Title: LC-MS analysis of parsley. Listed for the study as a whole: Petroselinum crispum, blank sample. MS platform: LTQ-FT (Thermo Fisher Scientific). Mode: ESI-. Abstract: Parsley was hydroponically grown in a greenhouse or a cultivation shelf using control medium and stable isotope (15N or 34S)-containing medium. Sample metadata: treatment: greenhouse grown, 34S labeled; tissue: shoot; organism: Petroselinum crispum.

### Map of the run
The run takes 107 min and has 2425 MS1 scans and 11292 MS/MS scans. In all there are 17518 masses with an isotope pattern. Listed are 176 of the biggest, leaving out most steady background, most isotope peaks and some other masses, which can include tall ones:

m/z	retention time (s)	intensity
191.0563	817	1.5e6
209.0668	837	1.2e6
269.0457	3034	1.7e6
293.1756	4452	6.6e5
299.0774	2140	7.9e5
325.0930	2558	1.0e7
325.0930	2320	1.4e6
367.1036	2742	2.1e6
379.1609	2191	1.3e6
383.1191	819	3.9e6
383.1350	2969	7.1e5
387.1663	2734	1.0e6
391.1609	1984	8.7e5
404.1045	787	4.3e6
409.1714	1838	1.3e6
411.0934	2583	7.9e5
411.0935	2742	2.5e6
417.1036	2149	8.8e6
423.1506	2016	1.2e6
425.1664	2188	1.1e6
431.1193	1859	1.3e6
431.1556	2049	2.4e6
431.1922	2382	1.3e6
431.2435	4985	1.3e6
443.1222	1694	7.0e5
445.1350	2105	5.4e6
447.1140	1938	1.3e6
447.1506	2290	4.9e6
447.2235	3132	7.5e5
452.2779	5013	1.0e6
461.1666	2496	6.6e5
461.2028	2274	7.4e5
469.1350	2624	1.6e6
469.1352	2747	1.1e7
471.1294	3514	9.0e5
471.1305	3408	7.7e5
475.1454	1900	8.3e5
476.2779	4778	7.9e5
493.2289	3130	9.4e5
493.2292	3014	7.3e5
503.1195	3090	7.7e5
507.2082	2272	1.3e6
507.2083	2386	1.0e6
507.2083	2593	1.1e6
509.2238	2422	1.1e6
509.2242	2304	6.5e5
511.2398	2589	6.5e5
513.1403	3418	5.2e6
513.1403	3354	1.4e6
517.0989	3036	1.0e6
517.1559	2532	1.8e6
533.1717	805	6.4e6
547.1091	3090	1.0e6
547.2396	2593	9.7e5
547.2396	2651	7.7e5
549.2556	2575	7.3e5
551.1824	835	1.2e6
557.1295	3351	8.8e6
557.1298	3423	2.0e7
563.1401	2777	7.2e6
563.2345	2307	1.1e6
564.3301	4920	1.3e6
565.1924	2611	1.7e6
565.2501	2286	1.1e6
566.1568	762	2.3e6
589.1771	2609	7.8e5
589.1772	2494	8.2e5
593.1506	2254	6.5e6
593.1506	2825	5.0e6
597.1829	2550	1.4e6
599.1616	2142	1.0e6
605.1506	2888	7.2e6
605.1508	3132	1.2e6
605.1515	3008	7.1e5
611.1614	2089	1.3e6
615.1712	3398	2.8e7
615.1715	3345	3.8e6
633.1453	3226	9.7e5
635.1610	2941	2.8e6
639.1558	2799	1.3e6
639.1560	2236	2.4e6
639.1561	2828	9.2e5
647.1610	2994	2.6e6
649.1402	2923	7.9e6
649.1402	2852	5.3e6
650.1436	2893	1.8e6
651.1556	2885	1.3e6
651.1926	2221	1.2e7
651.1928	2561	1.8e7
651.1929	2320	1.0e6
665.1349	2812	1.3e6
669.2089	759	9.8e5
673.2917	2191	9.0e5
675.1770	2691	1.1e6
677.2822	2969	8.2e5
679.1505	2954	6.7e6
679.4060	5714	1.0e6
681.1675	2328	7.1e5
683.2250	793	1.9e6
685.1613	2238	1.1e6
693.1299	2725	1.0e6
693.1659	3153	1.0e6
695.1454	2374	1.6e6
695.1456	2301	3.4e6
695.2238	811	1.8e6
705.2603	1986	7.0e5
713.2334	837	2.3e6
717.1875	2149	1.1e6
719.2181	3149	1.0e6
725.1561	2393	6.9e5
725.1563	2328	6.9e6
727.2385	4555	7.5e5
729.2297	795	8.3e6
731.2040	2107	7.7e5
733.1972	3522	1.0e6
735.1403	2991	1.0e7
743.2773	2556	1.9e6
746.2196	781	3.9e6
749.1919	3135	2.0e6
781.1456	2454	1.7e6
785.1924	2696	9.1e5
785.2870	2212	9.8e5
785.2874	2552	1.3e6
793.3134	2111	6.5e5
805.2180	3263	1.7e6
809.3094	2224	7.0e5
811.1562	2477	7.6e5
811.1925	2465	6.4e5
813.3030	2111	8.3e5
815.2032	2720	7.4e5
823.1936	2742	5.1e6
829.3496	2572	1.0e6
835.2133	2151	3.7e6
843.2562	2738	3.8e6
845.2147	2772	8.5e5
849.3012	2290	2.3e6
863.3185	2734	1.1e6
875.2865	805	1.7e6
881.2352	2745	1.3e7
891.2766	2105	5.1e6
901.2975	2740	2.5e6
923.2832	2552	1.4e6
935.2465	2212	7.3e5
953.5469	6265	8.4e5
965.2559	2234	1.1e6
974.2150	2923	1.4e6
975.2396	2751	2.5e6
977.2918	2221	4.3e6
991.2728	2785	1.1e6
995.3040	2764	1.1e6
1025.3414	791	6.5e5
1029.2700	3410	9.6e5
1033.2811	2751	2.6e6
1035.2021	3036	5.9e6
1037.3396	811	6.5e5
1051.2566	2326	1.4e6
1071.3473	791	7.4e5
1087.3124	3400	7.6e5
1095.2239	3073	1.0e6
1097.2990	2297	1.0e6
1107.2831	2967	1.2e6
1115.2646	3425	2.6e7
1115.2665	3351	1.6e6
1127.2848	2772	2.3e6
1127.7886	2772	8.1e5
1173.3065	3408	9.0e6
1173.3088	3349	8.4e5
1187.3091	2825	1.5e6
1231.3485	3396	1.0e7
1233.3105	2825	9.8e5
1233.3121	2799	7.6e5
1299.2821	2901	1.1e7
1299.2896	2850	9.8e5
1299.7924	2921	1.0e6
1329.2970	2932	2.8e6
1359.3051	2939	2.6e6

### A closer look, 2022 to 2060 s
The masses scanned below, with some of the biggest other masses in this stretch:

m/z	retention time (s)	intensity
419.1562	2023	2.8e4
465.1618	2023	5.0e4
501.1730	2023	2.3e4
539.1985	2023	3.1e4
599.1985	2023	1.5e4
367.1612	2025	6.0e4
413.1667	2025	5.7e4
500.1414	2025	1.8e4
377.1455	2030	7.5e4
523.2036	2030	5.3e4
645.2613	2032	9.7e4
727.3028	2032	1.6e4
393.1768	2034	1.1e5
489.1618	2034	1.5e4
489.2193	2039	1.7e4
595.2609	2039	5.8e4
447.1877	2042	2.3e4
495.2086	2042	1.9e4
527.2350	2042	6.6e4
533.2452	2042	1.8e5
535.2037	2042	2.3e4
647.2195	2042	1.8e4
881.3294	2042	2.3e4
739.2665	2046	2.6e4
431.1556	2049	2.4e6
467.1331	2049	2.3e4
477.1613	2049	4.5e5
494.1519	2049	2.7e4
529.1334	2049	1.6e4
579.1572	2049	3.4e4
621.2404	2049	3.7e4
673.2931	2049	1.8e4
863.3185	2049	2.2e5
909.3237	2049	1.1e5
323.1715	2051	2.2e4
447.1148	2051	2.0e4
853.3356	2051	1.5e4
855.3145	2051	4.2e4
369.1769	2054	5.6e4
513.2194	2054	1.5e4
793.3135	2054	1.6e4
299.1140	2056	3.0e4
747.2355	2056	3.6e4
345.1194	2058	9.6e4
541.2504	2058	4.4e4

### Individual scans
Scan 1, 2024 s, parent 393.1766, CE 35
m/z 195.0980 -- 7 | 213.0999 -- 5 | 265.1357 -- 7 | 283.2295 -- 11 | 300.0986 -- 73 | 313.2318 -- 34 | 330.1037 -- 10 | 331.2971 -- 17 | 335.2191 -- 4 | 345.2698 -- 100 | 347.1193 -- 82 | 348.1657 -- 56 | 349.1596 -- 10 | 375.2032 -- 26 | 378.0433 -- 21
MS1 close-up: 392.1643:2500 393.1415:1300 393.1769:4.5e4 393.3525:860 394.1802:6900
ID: The ion is C17H29O10-. This scan alone may not settle the call. Some main peaks are unassigned, so the spectrum may be mixed.

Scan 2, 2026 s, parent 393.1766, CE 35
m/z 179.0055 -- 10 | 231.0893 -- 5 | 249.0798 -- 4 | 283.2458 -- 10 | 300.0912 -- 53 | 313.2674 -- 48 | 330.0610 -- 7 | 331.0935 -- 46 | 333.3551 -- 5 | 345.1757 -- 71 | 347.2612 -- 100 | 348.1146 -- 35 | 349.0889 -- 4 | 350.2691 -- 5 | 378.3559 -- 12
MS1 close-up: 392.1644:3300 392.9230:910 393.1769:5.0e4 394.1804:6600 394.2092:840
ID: The ion is C17H29O10-. This scan alone may not settle the call. Some main peaks are unassigned, so the spectrum may be mixed.

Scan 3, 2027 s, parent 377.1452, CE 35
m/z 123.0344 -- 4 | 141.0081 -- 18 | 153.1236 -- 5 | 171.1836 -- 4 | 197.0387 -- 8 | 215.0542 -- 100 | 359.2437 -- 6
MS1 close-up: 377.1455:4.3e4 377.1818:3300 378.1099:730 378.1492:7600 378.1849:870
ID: The ion is C16H25O10-. This scan alone may not settle the call.

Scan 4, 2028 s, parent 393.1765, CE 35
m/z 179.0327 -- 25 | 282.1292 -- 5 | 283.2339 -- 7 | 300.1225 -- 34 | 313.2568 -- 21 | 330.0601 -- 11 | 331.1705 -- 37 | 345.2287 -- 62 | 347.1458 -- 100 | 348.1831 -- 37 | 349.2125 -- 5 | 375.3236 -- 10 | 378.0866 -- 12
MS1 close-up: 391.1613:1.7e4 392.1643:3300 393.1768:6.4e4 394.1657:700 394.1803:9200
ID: The ion is C17H29O10-. This scan alone may not settle the call. Some main peaks are unassigned, so the spectrum may be mixed.

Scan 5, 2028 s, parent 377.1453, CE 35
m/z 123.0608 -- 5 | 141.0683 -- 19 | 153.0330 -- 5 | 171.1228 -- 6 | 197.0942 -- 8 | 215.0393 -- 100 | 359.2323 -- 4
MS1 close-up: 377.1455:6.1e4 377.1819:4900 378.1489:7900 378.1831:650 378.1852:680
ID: The ion is C16H25O10-. This scan alone may not settle the call.

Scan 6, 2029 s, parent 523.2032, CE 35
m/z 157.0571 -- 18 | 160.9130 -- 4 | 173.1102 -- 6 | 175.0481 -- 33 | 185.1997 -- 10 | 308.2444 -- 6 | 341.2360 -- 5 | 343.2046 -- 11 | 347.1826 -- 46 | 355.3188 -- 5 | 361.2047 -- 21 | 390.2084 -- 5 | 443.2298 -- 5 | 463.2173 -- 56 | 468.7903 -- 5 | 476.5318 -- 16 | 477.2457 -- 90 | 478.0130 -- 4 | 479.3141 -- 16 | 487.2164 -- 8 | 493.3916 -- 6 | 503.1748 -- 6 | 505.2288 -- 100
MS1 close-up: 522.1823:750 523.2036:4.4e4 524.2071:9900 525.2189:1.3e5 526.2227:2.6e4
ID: Tentative composition C22H35O14-. This scan alone may not settle the call. Some main peaks are unassigned, so the spectrum may be mixed.

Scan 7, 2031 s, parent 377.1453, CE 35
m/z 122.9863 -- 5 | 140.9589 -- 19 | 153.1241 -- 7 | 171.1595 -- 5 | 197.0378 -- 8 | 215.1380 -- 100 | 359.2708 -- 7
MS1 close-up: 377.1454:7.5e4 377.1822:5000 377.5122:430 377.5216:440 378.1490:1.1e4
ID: The ion is C16H25O10-. This scan alone may not settle the call. Some main peaks are unassigned, so the spectrum may be mixed.

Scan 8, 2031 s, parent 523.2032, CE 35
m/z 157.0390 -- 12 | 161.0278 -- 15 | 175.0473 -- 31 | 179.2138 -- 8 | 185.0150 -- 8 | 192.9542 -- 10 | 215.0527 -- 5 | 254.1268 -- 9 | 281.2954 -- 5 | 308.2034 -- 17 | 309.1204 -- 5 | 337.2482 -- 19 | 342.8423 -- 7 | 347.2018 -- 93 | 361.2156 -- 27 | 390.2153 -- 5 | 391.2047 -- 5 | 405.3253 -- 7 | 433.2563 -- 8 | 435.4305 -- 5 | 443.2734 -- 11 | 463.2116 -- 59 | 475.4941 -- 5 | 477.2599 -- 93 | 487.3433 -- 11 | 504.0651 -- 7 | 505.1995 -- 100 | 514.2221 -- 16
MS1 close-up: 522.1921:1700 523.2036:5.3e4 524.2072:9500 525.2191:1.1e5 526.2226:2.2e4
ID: Tentative composition C22H35O14-. This scan alone may not settle the call. Some main peaks are unassigned, so the spectrum may be mixed.

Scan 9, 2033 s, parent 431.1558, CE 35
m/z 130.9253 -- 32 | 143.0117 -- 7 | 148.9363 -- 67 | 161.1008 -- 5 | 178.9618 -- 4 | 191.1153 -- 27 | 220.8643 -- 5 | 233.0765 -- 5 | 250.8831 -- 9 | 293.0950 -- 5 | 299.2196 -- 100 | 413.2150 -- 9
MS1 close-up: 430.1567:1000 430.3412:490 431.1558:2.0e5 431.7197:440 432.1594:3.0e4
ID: The ion is C19H27O11-. This scan alone may not settle the call. Some main peaks are unassigned, so the spectrum may be mixed.

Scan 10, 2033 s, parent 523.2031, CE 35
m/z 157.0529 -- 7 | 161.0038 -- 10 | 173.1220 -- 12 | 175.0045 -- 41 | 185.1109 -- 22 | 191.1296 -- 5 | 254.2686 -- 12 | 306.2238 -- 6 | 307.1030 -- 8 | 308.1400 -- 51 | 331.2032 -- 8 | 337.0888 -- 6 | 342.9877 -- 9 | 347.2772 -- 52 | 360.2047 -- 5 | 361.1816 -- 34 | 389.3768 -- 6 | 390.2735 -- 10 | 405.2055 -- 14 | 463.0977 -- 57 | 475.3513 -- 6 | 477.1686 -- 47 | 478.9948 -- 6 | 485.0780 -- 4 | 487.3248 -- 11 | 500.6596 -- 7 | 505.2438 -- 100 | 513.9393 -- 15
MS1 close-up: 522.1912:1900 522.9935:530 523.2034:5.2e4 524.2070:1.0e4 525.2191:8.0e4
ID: Tentative composition C22H35O14-. This scan alone may not settle the call. Some main peaks are unassigned, so the spectrum may be mixed.

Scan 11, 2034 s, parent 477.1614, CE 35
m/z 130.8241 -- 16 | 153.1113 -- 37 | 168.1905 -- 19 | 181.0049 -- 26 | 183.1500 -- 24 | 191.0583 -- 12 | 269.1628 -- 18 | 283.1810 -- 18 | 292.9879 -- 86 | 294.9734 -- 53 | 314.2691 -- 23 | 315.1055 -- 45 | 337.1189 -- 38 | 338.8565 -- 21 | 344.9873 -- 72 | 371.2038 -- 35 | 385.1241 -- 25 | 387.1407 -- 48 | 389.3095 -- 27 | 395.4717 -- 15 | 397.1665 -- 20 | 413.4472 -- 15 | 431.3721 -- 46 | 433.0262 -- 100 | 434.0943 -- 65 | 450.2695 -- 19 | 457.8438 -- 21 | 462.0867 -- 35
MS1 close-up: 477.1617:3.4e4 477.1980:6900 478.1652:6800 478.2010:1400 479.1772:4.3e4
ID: Appears at about the same time as scan 9, and together they fit one molecule, C19H28O11, as [M-H]- there and [M+HCOO]- here. That would make the ion C20H29O13-.

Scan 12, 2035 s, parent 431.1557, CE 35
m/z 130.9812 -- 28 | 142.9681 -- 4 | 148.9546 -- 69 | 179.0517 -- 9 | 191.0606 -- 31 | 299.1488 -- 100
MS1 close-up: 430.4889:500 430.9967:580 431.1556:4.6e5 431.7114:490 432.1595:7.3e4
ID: The ion is C19H27O11-. This scan alone may not settle the call. Some main peaks are unassigned, so the spectrum may be mixed.

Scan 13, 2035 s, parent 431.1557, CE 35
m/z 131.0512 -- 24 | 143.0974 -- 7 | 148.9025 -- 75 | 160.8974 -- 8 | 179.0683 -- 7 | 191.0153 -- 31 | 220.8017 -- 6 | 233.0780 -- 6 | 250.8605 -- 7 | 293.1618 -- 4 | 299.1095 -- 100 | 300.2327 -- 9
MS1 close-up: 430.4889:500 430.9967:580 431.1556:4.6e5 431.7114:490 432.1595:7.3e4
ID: The ion is C19H27O11-. This scan alone may not settle the call. Some main peaks are unassigned, so the spectrum may be mixed.

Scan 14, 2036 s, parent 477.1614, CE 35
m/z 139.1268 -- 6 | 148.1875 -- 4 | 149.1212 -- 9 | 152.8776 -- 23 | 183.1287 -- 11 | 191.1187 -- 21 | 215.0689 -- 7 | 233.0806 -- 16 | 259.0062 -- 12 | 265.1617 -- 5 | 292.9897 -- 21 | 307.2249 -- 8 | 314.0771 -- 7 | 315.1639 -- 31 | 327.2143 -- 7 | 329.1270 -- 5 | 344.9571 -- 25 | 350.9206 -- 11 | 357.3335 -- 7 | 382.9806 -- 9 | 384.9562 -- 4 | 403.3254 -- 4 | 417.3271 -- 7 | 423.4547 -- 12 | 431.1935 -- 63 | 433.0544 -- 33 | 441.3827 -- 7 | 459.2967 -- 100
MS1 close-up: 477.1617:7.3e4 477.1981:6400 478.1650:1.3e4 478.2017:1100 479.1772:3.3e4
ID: Appears at about the same time as scan 9, and the two masses fit one molecule, C19H28O11, as [M-H]- there and [M+HCOO]- here. So this ion is probably C20H29O13-.

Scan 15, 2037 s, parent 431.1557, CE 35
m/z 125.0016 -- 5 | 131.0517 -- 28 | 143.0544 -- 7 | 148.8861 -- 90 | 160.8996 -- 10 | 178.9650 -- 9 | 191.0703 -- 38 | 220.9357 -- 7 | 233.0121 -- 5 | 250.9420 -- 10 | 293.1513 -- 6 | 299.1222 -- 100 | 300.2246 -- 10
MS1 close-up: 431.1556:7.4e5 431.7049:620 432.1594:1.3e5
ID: The ion is C19H27O11-. This scan alone may not settle the call. Some main peaks are unassigned, so the spectrum may be mixed.

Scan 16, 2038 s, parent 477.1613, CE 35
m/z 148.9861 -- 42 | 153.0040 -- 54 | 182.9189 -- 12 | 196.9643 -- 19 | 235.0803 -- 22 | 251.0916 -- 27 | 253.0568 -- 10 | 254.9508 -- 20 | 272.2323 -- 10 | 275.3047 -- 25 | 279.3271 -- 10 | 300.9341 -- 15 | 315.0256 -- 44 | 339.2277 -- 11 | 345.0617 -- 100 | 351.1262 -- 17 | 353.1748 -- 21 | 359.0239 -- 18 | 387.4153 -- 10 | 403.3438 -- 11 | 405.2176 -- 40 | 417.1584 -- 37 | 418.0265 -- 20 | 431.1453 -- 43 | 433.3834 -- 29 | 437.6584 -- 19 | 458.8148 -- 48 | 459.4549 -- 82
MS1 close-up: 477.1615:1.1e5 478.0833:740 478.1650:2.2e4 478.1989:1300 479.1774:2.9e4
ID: Comes out with scan 9, and together they fit one molecule, C19H28O11, as [M-H]- there and [M+HCOO]- here. So this ion is probably C20H29O13-.

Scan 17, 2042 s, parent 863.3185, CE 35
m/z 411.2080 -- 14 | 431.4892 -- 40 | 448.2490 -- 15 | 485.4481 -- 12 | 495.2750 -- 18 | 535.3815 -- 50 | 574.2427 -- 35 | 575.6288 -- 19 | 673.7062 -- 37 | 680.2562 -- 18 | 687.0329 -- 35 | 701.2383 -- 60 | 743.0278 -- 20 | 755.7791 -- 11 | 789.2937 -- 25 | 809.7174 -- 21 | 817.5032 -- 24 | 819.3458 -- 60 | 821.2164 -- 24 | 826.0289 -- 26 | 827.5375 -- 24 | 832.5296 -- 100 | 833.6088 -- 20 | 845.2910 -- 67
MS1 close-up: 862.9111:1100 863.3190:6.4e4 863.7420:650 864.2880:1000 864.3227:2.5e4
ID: The ion is C38H55O22-. Another ion of the same compound would help confirm this. Some main peaks are unassigned, so the spectrum may be mixed.

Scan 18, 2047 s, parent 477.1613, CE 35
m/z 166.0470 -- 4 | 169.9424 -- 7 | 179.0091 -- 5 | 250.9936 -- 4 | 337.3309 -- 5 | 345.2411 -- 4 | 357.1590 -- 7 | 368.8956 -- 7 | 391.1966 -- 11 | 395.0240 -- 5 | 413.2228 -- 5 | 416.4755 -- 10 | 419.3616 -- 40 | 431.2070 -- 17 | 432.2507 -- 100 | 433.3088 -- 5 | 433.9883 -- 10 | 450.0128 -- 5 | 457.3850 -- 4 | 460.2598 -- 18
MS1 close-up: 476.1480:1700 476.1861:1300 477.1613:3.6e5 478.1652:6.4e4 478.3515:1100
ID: This mass peaks at the same time as that of scan 9, and the two masses fit one molecule, C19H28O11, as [M-H]- there and [M+HCOO]- here. The ion is then C20H29O13-.

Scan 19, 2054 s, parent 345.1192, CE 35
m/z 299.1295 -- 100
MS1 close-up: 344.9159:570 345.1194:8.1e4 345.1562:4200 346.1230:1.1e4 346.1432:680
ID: The ion is C15H21O9-. This scan alone may not settle the call. Some main peaks are unassigned, so the spectrum may be mixed.

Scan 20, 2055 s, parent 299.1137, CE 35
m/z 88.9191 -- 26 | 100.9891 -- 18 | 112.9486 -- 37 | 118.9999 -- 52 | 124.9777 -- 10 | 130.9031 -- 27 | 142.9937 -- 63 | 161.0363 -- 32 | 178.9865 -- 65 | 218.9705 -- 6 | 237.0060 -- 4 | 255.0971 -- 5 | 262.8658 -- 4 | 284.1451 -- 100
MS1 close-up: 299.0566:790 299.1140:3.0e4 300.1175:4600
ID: Tentative composition C14H19O7-. This scan alone may not settle the call. Some main peaks are unassigned, so the spectrum may be mixed.

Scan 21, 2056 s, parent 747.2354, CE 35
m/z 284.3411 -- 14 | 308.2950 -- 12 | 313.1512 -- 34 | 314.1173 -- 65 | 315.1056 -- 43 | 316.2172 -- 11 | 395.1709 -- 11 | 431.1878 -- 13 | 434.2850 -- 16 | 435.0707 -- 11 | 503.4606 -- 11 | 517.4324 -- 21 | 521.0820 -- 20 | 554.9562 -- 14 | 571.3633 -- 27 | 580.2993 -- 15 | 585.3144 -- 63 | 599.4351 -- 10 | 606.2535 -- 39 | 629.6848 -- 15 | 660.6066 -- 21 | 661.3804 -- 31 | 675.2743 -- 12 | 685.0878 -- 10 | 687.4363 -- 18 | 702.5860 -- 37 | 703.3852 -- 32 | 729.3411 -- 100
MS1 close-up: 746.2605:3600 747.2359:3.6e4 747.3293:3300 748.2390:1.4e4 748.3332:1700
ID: Tentative composition C32H43O20-. Some main peaks are unassigned, so the spectrum may be mixed.

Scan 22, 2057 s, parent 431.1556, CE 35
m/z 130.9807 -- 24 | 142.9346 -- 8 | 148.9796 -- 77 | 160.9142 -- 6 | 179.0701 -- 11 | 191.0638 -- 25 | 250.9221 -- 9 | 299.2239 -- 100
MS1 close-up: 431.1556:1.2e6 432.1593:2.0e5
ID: The ion is C19H27O11-. This scan alone may not settle the call. Some main peaks are unassigned, so the spectrum may be mixed.

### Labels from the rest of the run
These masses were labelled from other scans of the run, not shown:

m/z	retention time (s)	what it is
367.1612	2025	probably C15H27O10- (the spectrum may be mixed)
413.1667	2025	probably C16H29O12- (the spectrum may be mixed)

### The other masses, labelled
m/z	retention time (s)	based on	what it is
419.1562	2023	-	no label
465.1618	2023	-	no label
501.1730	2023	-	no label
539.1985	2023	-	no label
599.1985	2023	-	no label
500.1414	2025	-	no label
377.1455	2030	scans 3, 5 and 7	probably C16H25O10-
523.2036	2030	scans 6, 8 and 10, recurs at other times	tentatively C22H35O14- (the spectrum may be mixed) (perhaps background, or a peak's tail)
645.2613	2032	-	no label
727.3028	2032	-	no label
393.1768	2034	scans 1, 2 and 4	probably C17H29O10- (the spectrum may be mixed)
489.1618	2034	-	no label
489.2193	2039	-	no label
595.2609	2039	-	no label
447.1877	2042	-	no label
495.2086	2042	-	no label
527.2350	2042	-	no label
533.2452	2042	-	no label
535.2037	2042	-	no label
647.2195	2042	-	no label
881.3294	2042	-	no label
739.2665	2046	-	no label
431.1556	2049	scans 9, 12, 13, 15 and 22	probably C19H27O11- (the spectrum may be mixed), which with 477.1613, 467.1331 and 494.1519 fits [M-H]- of C19H28O11
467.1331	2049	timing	probably [M+Cl]- of the molecule that gives 431.1556 (C19H28O11)
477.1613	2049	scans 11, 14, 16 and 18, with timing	probably [M+HCOO]- of the molecule that gives 431.1556 (C19H28O11)
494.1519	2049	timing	probably [M+NO3]- of the molecule that gives 431.1556 (C19H28O11)
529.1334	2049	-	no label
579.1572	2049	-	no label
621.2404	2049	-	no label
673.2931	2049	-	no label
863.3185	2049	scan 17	probably C38H55O22- (the spectrum may be mixed)
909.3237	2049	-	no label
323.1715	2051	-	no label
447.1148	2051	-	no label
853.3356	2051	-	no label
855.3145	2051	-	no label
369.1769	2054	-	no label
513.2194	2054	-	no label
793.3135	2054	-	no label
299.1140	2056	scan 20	tentatively C14H19O7- (the spectrum may be mixed)
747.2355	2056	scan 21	tentatively C32H43O20- (the spectrum may be mixed)
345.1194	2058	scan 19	probably C15H21O9- (the spectrum may be mixed)
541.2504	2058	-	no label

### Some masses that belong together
- At 2049 s, 4 masses probably come from one molecule, C19H28O11: 431.1556 [M-H]-, 477.1613 [M+HCOO]-, 467.1331 [M+Cl]- and 494.1519 [M+NO3]-.